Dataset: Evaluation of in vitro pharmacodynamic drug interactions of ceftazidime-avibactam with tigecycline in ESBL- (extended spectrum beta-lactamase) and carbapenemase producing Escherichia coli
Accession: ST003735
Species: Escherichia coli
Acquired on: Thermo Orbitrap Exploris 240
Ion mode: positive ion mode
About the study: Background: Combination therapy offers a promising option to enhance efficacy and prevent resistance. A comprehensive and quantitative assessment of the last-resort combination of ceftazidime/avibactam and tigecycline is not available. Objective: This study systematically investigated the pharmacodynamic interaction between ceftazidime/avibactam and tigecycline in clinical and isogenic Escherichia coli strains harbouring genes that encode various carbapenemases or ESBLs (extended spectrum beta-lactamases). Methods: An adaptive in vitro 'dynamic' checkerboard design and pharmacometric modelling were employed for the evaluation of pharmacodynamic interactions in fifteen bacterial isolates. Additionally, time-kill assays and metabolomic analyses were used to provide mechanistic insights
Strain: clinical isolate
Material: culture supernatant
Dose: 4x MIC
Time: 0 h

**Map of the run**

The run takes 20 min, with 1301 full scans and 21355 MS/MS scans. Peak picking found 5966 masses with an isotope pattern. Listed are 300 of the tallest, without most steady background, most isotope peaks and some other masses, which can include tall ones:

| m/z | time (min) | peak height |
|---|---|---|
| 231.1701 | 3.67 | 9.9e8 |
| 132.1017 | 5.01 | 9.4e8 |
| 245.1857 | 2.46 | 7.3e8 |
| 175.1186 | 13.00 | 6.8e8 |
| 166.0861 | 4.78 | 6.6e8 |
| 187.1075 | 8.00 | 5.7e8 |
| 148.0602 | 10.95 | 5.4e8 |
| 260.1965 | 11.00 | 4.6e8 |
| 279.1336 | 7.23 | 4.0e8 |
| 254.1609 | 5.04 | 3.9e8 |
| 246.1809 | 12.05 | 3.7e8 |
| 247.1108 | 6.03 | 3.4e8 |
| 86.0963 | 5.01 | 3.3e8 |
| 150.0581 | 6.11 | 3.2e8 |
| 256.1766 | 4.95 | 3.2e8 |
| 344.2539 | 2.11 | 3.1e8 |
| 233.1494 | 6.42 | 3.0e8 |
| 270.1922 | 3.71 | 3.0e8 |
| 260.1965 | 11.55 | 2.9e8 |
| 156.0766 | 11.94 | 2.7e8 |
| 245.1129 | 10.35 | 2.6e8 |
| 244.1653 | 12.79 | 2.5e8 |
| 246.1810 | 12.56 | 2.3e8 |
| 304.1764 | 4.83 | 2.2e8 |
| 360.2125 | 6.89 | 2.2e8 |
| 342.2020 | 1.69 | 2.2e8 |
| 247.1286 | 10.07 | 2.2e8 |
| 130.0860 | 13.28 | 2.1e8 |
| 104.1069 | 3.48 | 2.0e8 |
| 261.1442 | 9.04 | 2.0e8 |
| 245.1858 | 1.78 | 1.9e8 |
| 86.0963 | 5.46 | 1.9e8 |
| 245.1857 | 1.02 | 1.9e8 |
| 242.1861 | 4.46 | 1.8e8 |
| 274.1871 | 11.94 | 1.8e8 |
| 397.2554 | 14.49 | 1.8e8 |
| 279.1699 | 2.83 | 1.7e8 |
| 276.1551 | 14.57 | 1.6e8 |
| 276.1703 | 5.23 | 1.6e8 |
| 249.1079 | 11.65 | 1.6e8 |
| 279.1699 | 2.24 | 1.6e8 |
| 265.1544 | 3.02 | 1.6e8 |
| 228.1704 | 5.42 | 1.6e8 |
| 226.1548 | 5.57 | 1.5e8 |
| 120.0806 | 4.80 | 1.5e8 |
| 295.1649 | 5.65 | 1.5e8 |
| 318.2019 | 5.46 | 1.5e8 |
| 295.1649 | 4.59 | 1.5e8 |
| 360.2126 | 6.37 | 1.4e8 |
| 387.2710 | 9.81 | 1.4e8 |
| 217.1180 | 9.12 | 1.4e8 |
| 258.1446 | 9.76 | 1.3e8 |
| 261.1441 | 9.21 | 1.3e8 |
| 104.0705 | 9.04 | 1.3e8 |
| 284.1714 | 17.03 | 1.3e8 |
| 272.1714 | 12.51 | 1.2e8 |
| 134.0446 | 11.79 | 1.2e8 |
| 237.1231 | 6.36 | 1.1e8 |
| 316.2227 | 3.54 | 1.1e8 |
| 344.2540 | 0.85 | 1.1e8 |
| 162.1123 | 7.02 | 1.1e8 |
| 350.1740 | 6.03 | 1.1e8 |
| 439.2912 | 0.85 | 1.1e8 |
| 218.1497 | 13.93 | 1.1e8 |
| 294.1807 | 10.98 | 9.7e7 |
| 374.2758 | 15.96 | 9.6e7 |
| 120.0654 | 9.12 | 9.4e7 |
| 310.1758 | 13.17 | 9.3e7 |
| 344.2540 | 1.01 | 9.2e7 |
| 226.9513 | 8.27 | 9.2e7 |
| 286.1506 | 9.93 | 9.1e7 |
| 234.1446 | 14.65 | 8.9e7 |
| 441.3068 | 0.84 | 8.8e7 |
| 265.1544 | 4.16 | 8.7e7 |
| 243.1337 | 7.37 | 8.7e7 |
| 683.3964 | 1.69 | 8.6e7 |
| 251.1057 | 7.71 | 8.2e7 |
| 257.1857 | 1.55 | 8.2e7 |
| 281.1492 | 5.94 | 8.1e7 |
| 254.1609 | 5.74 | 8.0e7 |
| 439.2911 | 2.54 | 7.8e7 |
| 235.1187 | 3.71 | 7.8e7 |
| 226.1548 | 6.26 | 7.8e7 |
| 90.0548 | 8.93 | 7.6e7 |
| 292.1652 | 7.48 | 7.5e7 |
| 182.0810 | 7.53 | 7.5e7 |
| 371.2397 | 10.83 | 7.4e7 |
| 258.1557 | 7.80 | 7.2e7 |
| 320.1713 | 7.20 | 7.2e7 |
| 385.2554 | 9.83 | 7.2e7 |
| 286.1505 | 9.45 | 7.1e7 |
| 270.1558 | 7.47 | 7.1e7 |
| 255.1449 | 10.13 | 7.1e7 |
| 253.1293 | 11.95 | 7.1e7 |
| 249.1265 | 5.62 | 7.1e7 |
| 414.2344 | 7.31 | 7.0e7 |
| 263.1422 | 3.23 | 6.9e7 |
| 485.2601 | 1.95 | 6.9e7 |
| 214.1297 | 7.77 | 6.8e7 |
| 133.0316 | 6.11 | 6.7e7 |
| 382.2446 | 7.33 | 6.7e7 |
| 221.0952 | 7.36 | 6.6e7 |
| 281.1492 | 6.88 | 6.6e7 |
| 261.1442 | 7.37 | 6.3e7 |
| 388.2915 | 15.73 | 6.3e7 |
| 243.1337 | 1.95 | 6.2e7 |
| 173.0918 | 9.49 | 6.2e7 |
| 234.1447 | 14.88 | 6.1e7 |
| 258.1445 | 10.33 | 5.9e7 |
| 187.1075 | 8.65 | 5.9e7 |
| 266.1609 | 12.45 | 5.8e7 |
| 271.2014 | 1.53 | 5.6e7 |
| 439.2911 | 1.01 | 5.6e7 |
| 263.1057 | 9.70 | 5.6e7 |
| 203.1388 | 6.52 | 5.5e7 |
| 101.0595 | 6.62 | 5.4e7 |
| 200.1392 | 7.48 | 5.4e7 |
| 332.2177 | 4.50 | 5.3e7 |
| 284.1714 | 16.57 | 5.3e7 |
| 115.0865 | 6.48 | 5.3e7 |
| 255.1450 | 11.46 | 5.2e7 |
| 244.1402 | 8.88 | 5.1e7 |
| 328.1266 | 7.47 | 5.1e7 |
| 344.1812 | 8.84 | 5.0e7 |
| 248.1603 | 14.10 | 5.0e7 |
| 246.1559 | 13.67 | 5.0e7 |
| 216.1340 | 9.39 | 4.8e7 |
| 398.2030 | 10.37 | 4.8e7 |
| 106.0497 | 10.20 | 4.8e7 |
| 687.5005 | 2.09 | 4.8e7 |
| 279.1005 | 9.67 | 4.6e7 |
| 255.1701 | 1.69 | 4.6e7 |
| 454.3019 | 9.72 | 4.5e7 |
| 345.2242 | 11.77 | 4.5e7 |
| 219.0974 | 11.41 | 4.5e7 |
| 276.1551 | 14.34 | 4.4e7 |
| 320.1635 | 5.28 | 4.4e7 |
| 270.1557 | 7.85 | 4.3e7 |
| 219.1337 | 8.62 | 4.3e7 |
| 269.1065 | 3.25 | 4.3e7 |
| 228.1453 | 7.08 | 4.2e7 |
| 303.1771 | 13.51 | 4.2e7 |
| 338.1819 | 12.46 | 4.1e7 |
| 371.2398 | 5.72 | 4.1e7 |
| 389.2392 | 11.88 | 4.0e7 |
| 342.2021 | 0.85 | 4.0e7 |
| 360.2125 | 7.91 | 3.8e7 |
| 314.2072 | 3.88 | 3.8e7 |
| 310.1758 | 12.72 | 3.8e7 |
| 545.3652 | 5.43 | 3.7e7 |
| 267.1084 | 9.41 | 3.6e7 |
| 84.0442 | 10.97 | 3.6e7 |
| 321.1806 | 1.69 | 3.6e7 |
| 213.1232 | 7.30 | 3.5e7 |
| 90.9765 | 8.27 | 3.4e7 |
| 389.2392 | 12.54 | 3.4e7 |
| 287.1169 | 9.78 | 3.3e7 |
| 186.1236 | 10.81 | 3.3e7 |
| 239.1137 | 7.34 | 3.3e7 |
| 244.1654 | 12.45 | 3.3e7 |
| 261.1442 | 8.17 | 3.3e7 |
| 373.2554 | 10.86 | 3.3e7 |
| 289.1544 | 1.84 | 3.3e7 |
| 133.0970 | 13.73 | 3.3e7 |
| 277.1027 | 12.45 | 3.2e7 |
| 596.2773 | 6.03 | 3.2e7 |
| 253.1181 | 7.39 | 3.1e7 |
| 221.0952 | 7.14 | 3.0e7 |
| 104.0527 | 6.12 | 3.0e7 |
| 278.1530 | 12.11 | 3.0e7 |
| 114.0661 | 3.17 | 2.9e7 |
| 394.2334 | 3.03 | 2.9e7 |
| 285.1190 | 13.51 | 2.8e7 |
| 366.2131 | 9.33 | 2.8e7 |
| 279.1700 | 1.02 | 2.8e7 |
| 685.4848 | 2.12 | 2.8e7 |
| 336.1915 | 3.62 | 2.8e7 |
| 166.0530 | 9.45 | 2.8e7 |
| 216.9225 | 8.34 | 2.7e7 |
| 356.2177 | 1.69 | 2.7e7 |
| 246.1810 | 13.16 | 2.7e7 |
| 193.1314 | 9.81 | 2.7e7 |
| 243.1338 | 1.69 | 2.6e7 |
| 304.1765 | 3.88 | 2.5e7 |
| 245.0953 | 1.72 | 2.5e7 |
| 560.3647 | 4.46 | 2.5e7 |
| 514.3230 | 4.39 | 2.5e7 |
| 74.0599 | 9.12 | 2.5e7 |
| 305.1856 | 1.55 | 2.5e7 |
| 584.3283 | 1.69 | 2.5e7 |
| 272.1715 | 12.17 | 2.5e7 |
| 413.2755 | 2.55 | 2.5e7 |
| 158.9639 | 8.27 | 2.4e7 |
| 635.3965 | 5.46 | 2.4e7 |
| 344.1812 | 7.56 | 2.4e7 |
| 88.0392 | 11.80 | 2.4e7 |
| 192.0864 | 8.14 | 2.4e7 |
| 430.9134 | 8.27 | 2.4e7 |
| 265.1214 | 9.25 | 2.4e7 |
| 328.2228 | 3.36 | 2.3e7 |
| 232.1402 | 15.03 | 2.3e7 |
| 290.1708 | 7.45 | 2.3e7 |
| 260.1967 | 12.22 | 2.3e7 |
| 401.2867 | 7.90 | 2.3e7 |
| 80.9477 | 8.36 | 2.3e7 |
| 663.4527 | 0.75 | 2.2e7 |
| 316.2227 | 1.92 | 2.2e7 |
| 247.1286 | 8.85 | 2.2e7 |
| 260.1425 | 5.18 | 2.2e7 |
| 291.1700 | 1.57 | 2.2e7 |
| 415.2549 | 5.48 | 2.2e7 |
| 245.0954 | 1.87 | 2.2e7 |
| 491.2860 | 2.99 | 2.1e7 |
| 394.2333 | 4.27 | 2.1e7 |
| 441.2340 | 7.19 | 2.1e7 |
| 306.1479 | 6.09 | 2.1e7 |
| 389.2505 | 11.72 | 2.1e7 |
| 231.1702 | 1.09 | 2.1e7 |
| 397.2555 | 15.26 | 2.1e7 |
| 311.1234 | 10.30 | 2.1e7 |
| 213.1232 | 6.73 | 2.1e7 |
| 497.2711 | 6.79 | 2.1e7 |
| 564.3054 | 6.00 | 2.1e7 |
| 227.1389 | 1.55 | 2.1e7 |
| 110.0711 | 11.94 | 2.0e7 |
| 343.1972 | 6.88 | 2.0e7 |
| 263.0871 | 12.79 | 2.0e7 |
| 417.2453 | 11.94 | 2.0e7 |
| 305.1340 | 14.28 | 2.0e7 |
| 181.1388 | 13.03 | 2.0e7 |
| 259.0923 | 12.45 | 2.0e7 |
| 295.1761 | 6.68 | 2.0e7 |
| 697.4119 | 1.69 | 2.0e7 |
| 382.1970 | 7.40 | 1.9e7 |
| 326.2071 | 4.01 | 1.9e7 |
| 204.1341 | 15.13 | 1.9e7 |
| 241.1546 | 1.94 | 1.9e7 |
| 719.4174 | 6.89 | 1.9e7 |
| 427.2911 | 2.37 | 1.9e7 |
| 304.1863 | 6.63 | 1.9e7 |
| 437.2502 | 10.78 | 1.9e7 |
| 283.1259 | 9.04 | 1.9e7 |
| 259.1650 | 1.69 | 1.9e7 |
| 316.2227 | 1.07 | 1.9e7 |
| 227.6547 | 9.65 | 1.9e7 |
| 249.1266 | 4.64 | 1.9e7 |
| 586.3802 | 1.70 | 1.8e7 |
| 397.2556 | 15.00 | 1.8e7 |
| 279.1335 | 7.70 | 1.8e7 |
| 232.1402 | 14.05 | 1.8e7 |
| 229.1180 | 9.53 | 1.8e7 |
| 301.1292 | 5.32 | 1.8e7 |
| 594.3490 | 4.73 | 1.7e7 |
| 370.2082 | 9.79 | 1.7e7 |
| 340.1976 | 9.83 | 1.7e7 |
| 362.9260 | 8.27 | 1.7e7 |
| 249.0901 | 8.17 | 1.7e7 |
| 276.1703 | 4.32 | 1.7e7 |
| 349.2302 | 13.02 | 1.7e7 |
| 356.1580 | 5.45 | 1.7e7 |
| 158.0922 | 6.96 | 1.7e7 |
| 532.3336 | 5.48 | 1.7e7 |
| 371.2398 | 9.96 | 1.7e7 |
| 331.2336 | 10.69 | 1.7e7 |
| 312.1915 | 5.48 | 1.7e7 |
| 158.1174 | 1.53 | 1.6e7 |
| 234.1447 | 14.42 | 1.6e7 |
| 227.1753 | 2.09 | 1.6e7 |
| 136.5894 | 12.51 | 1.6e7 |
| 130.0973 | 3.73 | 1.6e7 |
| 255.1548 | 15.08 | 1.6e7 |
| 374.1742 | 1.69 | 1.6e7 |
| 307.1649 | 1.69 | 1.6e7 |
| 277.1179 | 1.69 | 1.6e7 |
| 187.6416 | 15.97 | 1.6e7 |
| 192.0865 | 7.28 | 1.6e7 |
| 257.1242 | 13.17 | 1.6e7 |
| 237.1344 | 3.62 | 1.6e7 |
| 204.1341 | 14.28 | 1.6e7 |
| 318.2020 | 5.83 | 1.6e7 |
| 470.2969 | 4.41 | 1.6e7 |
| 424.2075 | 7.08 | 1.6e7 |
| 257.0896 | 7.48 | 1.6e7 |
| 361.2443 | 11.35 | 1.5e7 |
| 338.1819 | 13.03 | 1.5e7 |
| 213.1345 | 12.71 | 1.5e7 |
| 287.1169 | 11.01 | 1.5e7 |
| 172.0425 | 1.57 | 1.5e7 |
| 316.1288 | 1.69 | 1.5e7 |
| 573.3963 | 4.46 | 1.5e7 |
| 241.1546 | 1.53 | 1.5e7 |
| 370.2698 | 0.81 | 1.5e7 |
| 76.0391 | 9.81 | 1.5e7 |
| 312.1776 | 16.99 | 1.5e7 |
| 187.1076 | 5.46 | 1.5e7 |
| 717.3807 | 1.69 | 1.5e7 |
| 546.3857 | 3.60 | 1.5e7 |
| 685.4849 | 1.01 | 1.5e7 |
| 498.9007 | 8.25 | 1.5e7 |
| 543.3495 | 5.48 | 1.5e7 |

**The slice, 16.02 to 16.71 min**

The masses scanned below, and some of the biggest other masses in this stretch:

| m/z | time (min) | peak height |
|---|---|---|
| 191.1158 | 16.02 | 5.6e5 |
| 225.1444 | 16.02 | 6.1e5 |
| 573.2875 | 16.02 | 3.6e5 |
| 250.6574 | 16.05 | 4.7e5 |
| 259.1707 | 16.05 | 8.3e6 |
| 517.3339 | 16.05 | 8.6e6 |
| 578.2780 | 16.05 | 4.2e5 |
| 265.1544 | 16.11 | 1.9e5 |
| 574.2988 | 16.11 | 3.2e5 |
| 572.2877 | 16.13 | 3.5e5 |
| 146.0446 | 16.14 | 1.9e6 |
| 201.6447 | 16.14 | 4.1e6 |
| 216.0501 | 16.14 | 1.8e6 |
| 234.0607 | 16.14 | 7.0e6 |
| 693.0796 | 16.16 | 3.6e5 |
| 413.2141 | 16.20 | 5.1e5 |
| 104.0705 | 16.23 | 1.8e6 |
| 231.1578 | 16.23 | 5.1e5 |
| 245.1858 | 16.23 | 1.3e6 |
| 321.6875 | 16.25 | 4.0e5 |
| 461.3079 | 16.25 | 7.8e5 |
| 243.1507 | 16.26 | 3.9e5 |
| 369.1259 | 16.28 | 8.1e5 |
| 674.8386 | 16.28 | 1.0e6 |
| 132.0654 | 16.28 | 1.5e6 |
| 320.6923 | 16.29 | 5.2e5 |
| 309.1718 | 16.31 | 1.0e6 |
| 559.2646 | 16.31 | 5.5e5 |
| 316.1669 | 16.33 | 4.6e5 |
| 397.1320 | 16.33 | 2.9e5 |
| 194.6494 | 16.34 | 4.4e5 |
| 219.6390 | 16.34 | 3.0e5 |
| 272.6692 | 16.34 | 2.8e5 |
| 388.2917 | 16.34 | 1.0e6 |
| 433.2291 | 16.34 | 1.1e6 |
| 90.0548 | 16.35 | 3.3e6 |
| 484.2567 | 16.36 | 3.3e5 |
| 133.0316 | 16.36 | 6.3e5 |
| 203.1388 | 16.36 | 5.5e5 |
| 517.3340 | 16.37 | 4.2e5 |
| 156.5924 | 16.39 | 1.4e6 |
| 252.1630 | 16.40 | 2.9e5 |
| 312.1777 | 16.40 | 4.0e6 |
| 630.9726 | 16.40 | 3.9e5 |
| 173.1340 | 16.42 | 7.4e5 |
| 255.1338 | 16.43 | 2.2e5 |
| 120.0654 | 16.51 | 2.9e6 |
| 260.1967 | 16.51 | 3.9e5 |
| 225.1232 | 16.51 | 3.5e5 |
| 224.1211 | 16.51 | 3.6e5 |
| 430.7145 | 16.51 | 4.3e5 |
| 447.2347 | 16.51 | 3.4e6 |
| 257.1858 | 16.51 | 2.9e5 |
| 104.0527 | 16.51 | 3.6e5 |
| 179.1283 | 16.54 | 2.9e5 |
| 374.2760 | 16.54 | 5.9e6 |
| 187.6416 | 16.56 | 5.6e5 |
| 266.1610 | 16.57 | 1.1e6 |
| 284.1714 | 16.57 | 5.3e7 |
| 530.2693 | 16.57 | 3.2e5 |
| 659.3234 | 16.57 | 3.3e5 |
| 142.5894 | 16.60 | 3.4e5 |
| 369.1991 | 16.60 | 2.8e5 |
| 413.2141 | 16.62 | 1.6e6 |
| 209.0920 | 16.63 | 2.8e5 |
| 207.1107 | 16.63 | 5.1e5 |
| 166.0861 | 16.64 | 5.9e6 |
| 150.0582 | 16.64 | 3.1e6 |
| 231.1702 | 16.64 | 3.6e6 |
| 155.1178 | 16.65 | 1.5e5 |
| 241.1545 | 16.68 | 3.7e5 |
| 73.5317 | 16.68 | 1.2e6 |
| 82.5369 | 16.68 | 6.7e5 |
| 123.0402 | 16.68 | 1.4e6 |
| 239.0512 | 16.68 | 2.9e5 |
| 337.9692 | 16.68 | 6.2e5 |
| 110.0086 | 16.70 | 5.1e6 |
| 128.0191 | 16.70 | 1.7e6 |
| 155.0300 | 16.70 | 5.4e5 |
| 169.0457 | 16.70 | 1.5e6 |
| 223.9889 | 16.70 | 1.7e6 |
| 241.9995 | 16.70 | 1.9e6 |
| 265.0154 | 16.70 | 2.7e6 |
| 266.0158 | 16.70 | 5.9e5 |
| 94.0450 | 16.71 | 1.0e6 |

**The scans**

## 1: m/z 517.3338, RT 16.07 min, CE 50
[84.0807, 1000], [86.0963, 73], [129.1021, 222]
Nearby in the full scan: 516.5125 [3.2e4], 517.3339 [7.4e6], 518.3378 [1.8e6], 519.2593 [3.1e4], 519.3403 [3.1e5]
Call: The ion is C23H45N6O7+. (p = 1.00).
Peaks: 129.1021 C6H13N2O+ | 86.0963 C5H12N+ | 84.0807 C5H10N+

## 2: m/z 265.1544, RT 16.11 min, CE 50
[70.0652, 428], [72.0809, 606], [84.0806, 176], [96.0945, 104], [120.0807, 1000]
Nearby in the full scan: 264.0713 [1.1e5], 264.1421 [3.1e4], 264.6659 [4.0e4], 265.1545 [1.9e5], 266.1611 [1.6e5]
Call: C14H21N2O3+; most likely C14H20N2O3 as [M+H]+. No structure assigned. (p = 0.90). Class: Carboxylic acids and derivatives.
Peaks: 120.0807 C8H10N+ | 84.0806 C5H10N+ | 72.0809 C4H10N+ | 70.0652 C4H8N+
Candidates for C14H20N2O3 [M+H]+, with the chance of each: Valylphenylalanine, CC(C)C(N)C(=O)NC(Cc1ccccc1)C(=O)O 29% | Phenylalanylvaline, CC(C)C(NC(=O)C(N)Cc1ccccc1)C(=O)O 4% | something else 67%

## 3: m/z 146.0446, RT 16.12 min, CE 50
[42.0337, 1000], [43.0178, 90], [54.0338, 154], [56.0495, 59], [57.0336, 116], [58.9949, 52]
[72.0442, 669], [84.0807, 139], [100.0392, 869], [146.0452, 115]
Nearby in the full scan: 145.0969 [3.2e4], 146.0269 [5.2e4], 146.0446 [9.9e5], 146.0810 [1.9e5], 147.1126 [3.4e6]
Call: The ion is C5H8NO4+. (p = 1.00). Class: Carboxylic acids and derivatives.
Peaks: 146.0452 C5H8NO4+ (precursor) | 100.0392 C4H6NO2+ (CH2O2 lost) | 72.0442 C3H6NO+ (C2H2O3 lost) | 57.0336 C3H5O+ (C2H3NO3 lost) | 56.0495 C3H6N+ (C2H2O4 lost) | 54.0338 C3H4N+ (C2H4O4 lost) | 43.0178 C2H3O+ | 42.0337 C2H4N+

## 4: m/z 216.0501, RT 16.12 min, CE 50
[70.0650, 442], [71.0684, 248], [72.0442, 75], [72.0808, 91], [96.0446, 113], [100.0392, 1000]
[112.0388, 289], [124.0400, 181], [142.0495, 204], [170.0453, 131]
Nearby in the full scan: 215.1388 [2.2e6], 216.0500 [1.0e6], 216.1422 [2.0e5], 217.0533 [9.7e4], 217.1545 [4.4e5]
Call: The ion is C8H10NO6+. (p = 1.00). Class: Carboxylic acids and derivatives.
Peaks: 170.0453 C7H8NO4+ (CH2O2 lost) | 142.0495 C6H8NO3+ (C2H2O3 lost) | 124.0400 C6H6NO2+ (C2H4O4 lost) | 112.0388 C5H6NO2+ | 100.0392 C4H6NO2+ | 96.0446 C5H6NO+ | 72.0442 C3H6NO+ | 70.0650 C4H8N+
Candidates for C8H9NO6 [M+H]+, with the chance of each: 2-(2,5-dihydroxypyrrol-1-yl)butanedioic acid, O=C(O)CC(C(=O)O)n1c(O)ccc1O 45% | something else 55%

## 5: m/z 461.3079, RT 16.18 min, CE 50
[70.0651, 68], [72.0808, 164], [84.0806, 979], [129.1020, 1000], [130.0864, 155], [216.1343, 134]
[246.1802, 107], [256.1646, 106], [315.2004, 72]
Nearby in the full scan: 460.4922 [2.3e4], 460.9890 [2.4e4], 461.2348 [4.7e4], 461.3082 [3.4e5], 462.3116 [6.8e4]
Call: C20H41N6O6+; most likely C20H40N6O6 as [M+H]+. No structure assigned. (p = 0.99). Class: Polypeptides.
Peaks: 256.1646 C12H22N3O3+ | 246.1802 C11H24N3O3+ | 216.1343 C9H18N3O3+ | 130.0864 C6H12NO2+ | 129.1020 C6H13N2O+ | 84.0806 C5H10N+ | 72.0808 C4H10N+ | 70.0651 C4H8N+
Candidates for C20H40N6O6 [M+H]+, with the chance of each: CC(C)C(NC(=O)C(CCCCN)NC(=O)C(N)CO)C(=O)NC(CCCCN)C(=O)O (in silico) 19% | something else 81%

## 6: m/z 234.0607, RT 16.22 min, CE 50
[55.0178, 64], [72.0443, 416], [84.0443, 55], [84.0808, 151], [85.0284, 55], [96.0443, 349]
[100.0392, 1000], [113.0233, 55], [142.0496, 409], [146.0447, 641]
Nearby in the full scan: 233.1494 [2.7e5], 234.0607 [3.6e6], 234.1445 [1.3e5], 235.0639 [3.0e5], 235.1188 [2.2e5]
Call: C8H12NO7+; most likely C8H11NO7 as [M+H]+. No structure assigned. (p = 0.97). Class: Carboxylic acids and derivatives.
Peaks: 146.0447 C5H8NO4+ (C3H4O3 lost) | 142.0496 C6H8NO3+ (C2H4O4 lost) | 113.0233 C5H5O3+ | 100.0392 C4H6NO2+ | 96.0443 C5H6NO+ | 85.0284 C4H5O2+ | 84.0808 C5H10N+ | 84.0443 C4H6NO+ | 72.0443 C3H6NO+ | 55.0178 C3H3O+

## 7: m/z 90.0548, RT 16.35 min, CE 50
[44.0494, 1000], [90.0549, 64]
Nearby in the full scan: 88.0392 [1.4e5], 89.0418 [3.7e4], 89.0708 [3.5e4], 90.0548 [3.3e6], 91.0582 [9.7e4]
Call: [M+H]+ of C3H7NO2; best candidate, uncertain: Alanine, CC(N)C(=O)O. (p = 0.51). Class: Carboxylic acids and derivatives.
Peaks: 90.0549 C3H8NO2+ (precursor) | 44.0494 C2H6N+ (CH2O2 lost)
Candidates for C3H7NO2 [M+H]+, with the chance of each: Alanine, CC(N)C(=O)O 51% | Sarcosine, CNCC(=O)O 13% | something else 36%

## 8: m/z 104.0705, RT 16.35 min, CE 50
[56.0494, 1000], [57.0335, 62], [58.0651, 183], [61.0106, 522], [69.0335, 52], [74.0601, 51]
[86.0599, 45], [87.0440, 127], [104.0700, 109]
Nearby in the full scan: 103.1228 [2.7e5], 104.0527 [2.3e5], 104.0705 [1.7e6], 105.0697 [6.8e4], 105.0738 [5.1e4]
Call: C4H10NO2+; most likely C4H9NO2 as [M+H]+. No structure assigned. (p = 0.86).
Peaks: 104.0700 C4H10NO2+ (precursor) | 87.0440 C4H7O2+ (NH3 lost) | 86.0599 C4H8NO+ (H2O lost) | 74.0601 C3H8NO+ (CH2O lost) | 69.0335 C4H5O+ (H2O + NH3 lost) | 58.0651 C3H8N+ (CH2O2 lost) | 57.0335 C3H5O+ (CH5NO lost) | 56.0494 C3H6N+ (CH4O2 lost)
Candidates for C4H9NO2 [M+H]+, with the chance of each: (3-aminooxetan-3-yl)methanol, NC1(CO)COC1 11% | something else 89%

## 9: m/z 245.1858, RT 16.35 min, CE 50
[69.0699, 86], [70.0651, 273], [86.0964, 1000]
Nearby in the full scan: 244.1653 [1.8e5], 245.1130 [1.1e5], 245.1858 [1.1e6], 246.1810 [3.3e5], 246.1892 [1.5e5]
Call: [M+H]+ of C12H24N2O3; a weak lead is H-Leu-Ile-OH, CCC(C)C(NC(=O)C(N)CC(C)C)C(=O)O or something close to it. (p = 0.57). Class: Carboxylic acids and derivatives.
Peaks: 86.0964 C5H12N+ | 70.0651 C4H8N+ | 69.0699 C5H9+

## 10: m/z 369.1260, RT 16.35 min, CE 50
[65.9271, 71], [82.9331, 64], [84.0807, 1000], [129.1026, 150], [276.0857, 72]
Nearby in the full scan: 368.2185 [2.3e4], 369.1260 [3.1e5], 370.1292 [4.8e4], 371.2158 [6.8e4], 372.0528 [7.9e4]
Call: C12H25N4O5S2+; most likely C12H24N4O5S2 as [M+H]+. No structure assigned. This scan alone may not settle the call. (p = 0.77).
Peaks: 129.1026 C6H13N2O+ | 84.0807 C5H10N+
Candidates for C12H24N4O5S2 [M+H]+, with the chance of each: NCCCCC(N)C(=O)NC(CSSCC(N)C(=O)O)C(=O)O (in silico) 17% | something else 83%

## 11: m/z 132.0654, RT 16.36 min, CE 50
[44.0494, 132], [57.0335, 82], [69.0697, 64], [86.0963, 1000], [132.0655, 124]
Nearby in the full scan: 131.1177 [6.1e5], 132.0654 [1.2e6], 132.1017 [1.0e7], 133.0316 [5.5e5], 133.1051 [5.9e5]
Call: The ion is C5H10NO3+. Some main peaks are unassigned, so the spectrum may be mixed. The spectrum may be mixed.

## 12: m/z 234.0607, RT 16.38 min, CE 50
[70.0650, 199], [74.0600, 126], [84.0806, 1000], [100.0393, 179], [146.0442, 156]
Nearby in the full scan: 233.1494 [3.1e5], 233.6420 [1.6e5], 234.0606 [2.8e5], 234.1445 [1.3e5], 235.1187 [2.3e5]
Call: C8H12NO7+; most likely C8H11NO7 as [M+H]+. No structure assigned. (p = 0.91). Class: Carboxylic acids and derivatives. This scan alone may not settle the call.
Peaks: 146.0442 C5H8NO4+ (C3H4O3 lost) | 100.0393 C4H6NO2+ | 84.0806 C5H10N+ | 74.0600 C3H8NO+ | 70.0650 C4H8N+

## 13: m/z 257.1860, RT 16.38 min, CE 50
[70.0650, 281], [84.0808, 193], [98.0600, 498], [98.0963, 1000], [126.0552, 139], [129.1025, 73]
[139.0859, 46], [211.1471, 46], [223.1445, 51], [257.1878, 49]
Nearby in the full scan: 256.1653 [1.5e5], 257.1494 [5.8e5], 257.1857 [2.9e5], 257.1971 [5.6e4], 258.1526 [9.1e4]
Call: Tentative composition C13H25N2O3+. (p = 0.83) The spectrum may be mixed.
Peaks: 257.1878 C13H25N2O3+ (precursor) | 223.1445 C12H19N2O2+ | 139.0859 C7H11N2O+ | 129.1025 C6H13N2O+ | 126.0552 C6H8NO2+ | 98.0963 C6H12N+ | 98.0600 C5H8NO+ | 84.0808 C5H10N+ | 70.0650 C4H8N+

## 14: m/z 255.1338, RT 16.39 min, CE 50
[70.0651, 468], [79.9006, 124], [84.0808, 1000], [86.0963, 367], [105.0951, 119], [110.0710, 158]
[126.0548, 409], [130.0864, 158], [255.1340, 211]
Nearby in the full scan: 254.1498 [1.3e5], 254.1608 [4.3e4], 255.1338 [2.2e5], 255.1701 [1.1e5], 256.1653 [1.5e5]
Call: C12H19N2O4+; most likely C12H18N2O4 as [M+H]+. No structure assigned. (p = 0.78). Class: Carboxylic acids and derivatives.
Peaks: 255.1340 C12H19N2O4+ (precursor) | 130.0864 C6H12NO2+ | 126.0548 C6H8NO2+ | 86.0963 C5H12N+ | 84.0808 C5H10N+ | 70.0651 C4H8N+
Candidates for C12H18N2O4 [M+H]+, with the chance of each: Pyridosine, Cc1cc(=O)c(O)cn1CCCCC(N)C(=O)O 8% | Furosine, NC(CCCCNCC(=O)c1ccco1)C(=O)O 6% | something else 86%

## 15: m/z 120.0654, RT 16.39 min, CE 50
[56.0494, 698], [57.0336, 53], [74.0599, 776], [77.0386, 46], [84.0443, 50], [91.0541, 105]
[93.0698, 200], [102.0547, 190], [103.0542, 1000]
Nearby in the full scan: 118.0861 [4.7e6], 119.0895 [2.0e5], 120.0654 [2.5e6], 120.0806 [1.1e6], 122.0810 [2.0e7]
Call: The ion is C4H10NO3+. (p = 1.00). Class: Carboxylic acids and derivatives.
Peaks: 102.0547 C4H8NO2+ (H2O lost) | 84.0443 C4H6NO+ (2 H2O lost) | 74.0599 C3H8NO+ (CH2O2 lost) | 57.0336 C3H5O+ (CH5NO2 lost) | 56.0494 C3H6N+ (CH2O2 + H2O lost)

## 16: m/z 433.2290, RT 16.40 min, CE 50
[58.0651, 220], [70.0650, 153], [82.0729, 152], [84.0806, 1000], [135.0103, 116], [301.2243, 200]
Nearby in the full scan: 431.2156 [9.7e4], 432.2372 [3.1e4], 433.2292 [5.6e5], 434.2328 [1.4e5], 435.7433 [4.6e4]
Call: By mass alone: 84.0806 C5H10N+, 70.0650 C4H8N+, 58.0651 C3H8N+. Often a marker: 84.0806 (lysine or pipecolate immonium), 70.0650 (proline immonium); isomers are possible. Candidate ion formulas, none certain: C18H33N4O8+, score 0.31. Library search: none.

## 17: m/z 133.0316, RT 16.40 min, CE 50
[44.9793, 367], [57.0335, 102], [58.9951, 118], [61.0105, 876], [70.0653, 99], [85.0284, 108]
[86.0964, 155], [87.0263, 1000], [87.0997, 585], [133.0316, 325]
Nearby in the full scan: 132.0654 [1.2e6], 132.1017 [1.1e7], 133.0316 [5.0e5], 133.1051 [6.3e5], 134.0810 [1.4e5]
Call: Mass differences fit CH2O2 to 87.0263. By mass alone: 85.0284 C4H5O2+, 57.0335 C3H5O+. Formula: undetermined. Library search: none. The spectrum may be mixed.

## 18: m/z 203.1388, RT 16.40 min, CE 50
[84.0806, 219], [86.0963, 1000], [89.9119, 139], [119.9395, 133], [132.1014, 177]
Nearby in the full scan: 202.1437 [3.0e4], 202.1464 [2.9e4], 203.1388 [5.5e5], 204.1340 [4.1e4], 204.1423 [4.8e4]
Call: C9H19N2O3+; most likely C9H18N2O3 as [M+H]+. No structure assigned. (p = 0.79). Class: Carboxylic acids and derivatives.
Peaks: 132.1014 C6H14NO2+ (C3H5NO lost) | 86.0963 C5H12N+ | 84.0806 C5H10N+
Candidates for C9H18N2O3 [M+H]+, with the chance of each: Ala-Ile, CCC(C)C(NC(=O)C(C)N)C(=O)O 29% | Ala-Leu, CC(C)CC(NC(=O)C(C)N)C(=O)O 5% | something else 66%

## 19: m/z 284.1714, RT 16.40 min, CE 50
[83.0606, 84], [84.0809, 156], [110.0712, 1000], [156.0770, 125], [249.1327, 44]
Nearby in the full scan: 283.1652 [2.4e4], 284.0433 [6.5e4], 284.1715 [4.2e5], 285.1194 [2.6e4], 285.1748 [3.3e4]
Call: [M+H]+ of C12H21N5O3; a weak lead is Histidinyl-Lysine, NCCCCC(NC(=O)C(N)Cc1c[nH]cn1)C(=O)O or something close to it. (p = 0.51). Class: Carboxylic acids and derivatives.
Peaks: 156.0770 C6H10N3O2+ | 110.0712 C5H8N3+ | 84.0809 C5H10N+ | 83.0606 C4H7N2+
Candidates for C12H21N5O3 [M+H]+, with the chance of each: Histidinyl-Lysine, NCCCCC(NC(=O)C(N)Cc1c[nH]cn1)C(=O)O 33% | lysylhistidine, NCCCCC(N)C(=O)NC(Cc1cnc[nH]1)C(=O)O 14% | something else 53%

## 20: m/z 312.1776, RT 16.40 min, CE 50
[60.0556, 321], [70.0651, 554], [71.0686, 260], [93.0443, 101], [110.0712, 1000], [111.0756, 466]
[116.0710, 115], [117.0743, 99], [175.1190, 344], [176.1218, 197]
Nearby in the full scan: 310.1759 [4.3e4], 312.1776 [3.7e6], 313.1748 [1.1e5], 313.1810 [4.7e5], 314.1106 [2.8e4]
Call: C12H22N7O3+; most likely C12H21N7O3 as [M+H]+. No structure assigned. (p = 0.83).
Peaks: 175.1190 C6H15N4O2+ | 116.0710 C5H10NO2+ | 110.0712 C5H8N3+ | 93.0443 C5H5N2+ | 70.0651 C4H8N+

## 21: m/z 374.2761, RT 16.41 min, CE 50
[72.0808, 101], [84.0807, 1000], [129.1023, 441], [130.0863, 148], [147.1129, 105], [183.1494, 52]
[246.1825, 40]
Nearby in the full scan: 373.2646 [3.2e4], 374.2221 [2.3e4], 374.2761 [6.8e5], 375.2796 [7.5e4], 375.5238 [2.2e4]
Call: [M+H]+ of C17H35N5O4; a weak lead is lysylvalyllysine, CC(C)C(NC(=O)C(N)CCCCN)C(=O)NC(CCCCN)C(=O)O or something close to it. (p = 0.52). Class: Polypeptides.
Peaks: 183.1494 C10H19N2O+ | 147.1129 C6H15N2O2+ | 130.0863 C6H12NO2+ | 129.1023 C6H13N2O+ | 84.0807 C5H10N+ | 72.0808 C4H10N+

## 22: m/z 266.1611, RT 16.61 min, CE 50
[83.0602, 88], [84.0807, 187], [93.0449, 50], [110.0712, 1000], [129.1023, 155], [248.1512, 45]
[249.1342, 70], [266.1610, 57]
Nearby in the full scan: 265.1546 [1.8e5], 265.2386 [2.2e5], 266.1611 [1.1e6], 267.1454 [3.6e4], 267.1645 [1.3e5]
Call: The ion is C12H20N5O2+. (p = 0.95).
Peaks: 266.1610 C12H20N5O2+ (precursor) | 249.1342 C12H17N4O2+ (NH3 lost) | 248.1512 C12H18N5O+ (H2O lost) | 129.1023 C6H13N2O+ | 110.0712 C5H8N3+ | 93.0449 C5H5N2+ | 84.0807 C5H10N+ | 83.0602 C4H7N2+

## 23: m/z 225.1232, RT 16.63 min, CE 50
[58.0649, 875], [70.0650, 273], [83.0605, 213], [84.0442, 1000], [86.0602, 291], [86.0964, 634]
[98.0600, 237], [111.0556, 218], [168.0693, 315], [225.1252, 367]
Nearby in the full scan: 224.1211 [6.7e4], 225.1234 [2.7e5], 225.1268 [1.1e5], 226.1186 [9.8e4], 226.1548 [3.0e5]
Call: The ion is C11H17N2O3+. (p = 0.99).
Peaks: 225.1252 C11H17N2O3+ (precursor) | 111.0556 C5H7N2O+ | 98.0600 C5H8NO+ | 86.0964 C5H12N+ | 86.0602 C4H8NO+ | 84.0442 C4H6NO+ | 83.0605 C4H7N2+ | 70.0650 C4H8N+ | 58.0649 C3H8N+

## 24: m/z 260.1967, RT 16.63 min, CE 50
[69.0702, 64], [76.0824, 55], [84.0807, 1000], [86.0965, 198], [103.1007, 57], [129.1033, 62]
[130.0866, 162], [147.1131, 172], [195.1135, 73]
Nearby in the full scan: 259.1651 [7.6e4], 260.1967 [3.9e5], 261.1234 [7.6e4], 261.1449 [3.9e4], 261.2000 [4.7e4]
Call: C12H25N3O3, [M+H]+: H-Lys-Leu-OH or an isomer (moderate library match). CC(C)CC(NC(=O)C(N)CCCCN)C(=O)O The isomer isoleucyl-lysine (CCC(C)C(N)C(=O)NC(CCCCN)C(=O)O) fits about as well.
Peaks: 147.1131 C6H15N2O2+ | 130.0866 C6H12NO2+ | 86.0965 C5H12N+ | 84.0807 C5H10N+

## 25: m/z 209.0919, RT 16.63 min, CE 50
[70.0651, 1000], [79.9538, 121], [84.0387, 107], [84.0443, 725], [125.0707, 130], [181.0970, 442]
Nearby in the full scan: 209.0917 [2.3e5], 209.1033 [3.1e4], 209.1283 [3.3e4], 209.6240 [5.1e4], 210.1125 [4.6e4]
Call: The ion is C10H13N2O3+. (p = 1.00). Class: Carboxylic acids and derivatives.
Peaks: 181.0970 C9H13N2O2+ (CO lost) | 125.0707 C6H9N2O+ (C4H4O2 lost) | 84.0443 C4H6NO+ | 70.0651 C4H8N+
Candidates, with the chance of each: 1,7-diazatricyclo[7.3.0.03,7]dodecane-2,6,8-trione, O=C1C2CCC(=O)N2C(=O)C2CCCN12 as [M+H]+ 21% | Cyclo(Pro-Glu), O=C(O)CCC1NC(=O)C2CCCN2C1=O as [M+H-H2O]+ 10% | PyroGlu-Pro, O=C1CCC(C(=O)N2CCCC2C(=O)O)N1 as [M+H-H2O]+ 6% | something else 63%

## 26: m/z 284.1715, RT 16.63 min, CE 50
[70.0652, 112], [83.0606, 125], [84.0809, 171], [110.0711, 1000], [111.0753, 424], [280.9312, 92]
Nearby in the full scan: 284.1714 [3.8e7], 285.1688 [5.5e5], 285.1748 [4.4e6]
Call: C12H22N5O3+; most likely C12H21N5O3 as [M+H]+. No structure assigned. (p = 0.98). Class: Carboxylic acids and derivatives.
Peaks: 110.0711 C5H8N3+ | 84.0809 C5H10N+ | 83.0606 C4H7N2+ | 70.0652 C4H8N+

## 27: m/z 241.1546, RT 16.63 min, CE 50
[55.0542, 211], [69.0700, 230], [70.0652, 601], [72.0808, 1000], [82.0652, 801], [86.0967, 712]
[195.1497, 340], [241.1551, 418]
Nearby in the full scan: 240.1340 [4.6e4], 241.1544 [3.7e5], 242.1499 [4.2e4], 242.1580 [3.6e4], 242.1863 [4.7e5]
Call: The ion is C12H21N2O3+. (p = 1.00). Class: Carboxylic acids and derivatives.
Peaks: 241.1551 C12H21N2O3+ (precursor) | 195.1497 C11H19N2O+ (CH2O2 lost) | 86.0967 C5H12N+ | 82.0652 C5H8N+ | 72.0808 C4H10N+ | 70.0652 C4H8N+ | 69.0700 C5H9+ | 55.0542 C4H7+

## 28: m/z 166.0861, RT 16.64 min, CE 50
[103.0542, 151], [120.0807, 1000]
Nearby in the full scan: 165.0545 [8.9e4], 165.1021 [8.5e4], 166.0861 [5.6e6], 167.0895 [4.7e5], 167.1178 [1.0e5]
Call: Level 2: Phenylalanine | C9H11NO2 | [M+H]+ | NC(Cc1ccccc1)C(=O)O.
Peaks: 120.0807 C8H10N+ (CH2O2 lost) | 103.0542 C8H7+ (CH5NO2 lost)

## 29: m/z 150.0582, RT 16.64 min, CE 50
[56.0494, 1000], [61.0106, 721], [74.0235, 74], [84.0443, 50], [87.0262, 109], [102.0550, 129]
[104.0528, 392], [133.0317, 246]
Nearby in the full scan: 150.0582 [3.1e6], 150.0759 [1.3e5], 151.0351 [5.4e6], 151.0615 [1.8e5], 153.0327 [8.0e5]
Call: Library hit: Methionine; C5H11NO2S; [M+H]+; CSCCC(N)C(=O)O. (Carboxylic acids and derivatives).
Peaks: 133.0317 C5H9O2S+ (NH3 lost) | 104.0528 C4H10NS+ (CH2O2 lost) | 102.0550 C4H8NO2+ (CH4S lost) | 87.0262 C4H7S+ (CH5NO2 lost) | 84.0443 C4H6NO+ | 74.0235 C2H4NO2+ (C3H8S lost) | 61.0106 C2H5S+ (C3H7NO2 lost) | 56.0494 C3H6N+ (C2H6O2S lost)

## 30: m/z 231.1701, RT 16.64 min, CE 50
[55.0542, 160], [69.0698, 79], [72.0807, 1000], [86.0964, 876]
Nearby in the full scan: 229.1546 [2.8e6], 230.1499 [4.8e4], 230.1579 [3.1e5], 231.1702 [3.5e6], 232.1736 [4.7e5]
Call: ValylIsoleucine, C11H22N2O3, [M+H]+, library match (level 2). SMILES CCC(C)C(NC(=O)C(N)C(C)C)C(=O)O A positional isomer or stereoisomer could give the same spectrum. Compound class: Carboxylic acids and derivatives.
Peaks: 86.0964 C5H12N+ | 72.0807 C4H10N+ | 55.0542 C4H7+

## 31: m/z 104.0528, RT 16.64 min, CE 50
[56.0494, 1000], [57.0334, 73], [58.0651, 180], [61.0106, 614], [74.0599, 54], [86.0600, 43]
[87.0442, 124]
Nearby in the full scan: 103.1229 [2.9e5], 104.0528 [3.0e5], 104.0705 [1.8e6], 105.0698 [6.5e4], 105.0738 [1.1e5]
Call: The ion is C4H10NS+. May be an in-source fragment. (p = 1.00).
Peaks: 61.0106 C2H5S+ (C2H5N lost) | 58.0651 C3H8N+ (CH2S lost) | 56.0494 C3H6N+ (CH4S lost)

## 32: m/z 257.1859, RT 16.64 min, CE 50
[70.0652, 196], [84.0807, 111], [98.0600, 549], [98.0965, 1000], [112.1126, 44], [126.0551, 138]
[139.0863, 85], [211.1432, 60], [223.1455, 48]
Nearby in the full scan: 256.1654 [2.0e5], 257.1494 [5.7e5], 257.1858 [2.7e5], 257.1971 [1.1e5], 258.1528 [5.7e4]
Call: The ion is C13H25N2O3+. (p = 0.97). Class: Carboxylic acids and derivatives.
Peaks: 211.1432 C11H19N2O2+ (C2H6O lost) | 139.0863 C7H11N2O+ | 126.0551 C6H8NO2+ | 112.1126 C7H14N+ | 98.0965 C6H12N+ | 98.0600 C5H8NO+ | 84.0807 C5H10N+ | 70.0652 C4H8N+

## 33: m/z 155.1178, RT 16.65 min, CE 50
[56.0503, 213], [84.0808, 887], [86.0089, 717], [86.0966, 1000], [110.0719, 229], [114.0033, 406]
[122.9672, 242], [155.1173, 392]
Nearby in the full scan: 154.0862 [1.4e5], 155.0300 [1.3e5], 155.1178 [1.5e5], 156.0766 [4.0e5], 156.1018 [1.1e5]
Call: The ion is C8H15N2O+. (p = 0.99).
Peaks: 155.1173 C8H15N2O+ (precursor) | 86.0966 C5H12N+ (C3H3NO lost) | 84.0808 C5H10N+ (C3H5NO lost) | 56.0503 C3H6N+ (C5H9NO lost)

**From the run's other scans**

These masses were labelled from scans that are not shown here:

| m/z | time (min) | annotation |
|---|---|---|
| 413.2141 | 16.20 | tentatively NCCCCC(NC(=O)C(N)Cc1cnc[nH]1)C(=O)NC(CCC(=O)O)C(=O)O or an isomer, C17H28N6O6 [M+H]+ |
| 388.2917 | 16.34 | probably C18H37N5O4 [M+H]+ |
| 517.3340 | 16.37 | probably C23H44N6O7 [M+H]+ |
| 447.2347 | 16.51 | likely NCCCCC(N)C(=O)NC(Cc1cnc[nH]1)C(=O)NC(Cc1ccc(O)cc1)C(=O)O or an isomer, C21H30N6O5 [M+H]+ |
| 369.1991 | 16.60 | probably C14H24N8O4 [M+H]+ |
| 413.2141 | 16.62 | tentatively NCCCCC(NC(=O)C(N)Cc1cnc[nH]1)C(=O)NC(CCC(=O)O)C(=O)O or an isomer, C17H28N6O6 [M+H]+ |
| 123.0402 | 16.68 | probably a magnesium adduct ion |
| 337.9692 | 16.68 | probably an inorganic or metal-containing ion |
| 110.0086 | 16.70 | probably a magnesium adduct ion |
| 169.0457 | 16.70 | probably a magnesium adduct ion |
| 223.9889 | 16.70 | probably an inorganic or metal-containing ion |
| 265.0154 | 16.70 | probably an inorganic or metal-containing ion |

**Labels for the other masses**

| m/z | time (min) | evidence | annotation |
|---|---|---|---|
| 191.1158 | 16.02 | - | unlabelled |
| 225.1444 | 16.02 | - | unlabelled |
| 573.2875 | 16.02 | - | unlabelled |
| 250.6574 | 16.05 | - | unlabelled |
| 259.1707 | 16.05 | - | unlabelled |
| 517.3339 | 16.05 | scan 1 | C23H45N6O7+ |
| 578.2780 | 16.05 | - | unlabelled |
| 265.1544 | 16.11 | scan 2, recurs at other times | probably C14H20N2O3 [M+H]+ (perhaps background, or a peak's tail) |
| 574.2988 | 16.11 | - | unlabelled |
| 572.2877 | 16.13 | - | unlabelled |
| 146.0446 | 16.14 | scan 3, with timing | C5H8NO4+, probably an in-source fragment of the molecule that gives 234.0607 (C8H11NO7) |
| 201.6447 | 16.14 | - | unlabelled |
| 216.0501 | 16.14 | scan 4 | C8H10NO6+ |
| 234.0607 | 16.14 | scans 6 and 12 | probably C8H11NO7 [M+H]+ |
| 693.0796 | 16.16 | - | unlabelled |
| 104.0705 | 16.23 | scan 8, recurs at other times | probably C4H9NO2 [M+H]+ (perhaps background, or a peak's tail) |
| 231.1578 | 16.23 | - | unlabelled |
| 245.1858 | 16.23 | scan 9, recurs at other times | tentatively H-Leu-Ile-OH or an isomer, C12H24N2O3 [M+H]+ (perhaps background, or a peak's tail) |
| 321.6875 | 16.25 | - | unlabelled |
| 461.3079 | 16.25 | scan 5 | probably C20H40N6O6 [M+H]+ |
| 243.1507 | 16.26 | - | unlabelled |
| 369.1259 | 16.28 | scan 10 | probably C12H24N4O5S2 [M+H]+ |
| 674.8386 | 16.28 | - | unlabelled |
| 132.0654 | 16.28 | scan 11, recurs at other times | probably C5H10NO3+ (the spectrum may be mixed) (perhaps background, or a peak's tail) |
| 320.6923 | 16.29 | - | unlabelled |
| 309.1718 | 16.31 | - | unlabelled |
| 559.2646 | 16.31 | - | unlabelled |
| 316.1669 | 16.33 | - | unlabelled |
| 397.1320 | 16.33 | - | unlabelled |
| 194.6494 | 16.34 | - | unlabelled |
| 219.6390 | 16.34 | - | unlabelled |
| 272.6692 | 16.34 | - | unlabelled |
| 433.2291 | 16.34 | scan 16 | unlabelled |
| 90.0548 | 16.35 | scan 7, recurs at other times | tentatively Alanine, C3H7NO2 [M+H]+ (perhaps background, or a peak's tail) |
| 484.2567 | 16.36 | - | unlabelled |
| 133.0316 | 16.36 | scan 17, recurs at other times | unlabelled (perhaps background, or a peak's tail) |
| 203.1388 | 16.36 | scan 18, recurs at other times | probably C9H18N2O3 [M+H]+ (perhaps background, or a peak's tail) |
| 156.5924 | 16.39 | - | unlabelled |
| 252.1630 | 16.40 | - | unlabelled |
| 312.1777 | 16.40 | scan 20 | probably C12H21N7O3 [M+H]+ |
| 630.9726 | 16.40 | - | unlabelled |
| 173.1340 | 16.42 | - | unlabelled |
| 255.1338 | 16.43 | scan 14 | probably C12H18N2O4 [M+H]+ |
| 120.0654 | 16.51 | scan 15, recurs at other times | C4H10NO3+ (perhaps background, or a peak's tail) |
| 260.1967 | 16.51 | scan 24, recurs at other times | tentatively H-Lys-Leu-OH or an isomer, C12H25N3O3 [M+H]+ (perhaps background, or a peak's tail) |
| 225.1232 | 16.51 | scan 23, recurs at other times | C11H17N2O3+ (perhaps background, or a peak's tail) |
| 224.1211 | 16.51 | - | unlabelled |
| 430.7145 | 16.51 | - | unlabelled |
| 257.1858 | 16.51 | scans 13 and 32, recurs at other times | tentatively C13H25N2O3+ (the spectrum may be mixed) (perhaps background, or a peak's tail) |
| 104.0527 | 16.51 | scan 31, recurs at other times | C4H10NS+ (perhaps background, or a peak's tail) |
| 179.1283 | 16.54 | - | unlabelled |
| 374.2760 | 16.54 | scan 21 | tentatively lysylvalyllysine or an isomer, C17H35N5O4 [M+H]+ |
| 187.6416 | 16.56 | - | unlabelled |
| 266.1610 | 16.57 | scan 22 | C12H20N5O2+ |
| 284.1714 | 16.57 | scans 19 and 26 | tentatively Histidinyl-Lysine or an isomer, C12H21N5O3 [M+H]+ |
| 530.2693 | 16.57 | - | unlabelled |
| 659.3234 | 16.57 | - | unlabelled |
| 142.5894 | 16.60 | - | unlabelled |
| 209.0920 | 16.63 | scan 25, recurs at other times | C10H13N2O3+ (perhaps background, or a peak's tail) |
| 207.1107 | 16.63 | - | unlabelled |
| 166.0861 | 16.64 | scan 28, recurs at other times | putatively Phenylalanine, C9H11NO2 [M+H]+ (perhaps background, or a peak's tail) |
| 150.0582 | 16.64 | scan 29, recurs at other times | putatively Methionine, C5H11NO2S [M+H]+ (perhaps background, or a peak's tail) |
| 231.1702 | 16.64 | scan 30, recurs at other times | putatively ValylIsoleucine or an isomer, C11H22N2O3 [M+H]+ (perhaps background, or a peak's tail) |
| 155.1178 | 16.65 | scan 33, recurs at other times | C8H15N2O+ (perhaps background, or a peak's tail) |
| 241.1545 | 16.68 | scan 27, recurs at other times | C12H21N2O3+ (perhaps background, or a peak's tail) |
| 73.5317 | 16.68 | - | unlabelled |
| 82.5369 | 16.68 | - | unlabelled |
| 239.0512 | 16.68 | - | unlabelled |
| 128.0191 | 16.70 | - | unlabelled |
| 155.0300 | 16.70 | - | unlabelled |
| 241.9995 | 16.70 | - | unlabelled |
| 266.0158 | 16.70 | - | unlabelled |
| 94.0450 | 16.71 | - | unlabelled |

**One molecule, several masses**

- At 16.14 min, 2 masses probably come from one molecule, C8H11NO7: 234.0607 [M+H]+ and 146.0446 fragment.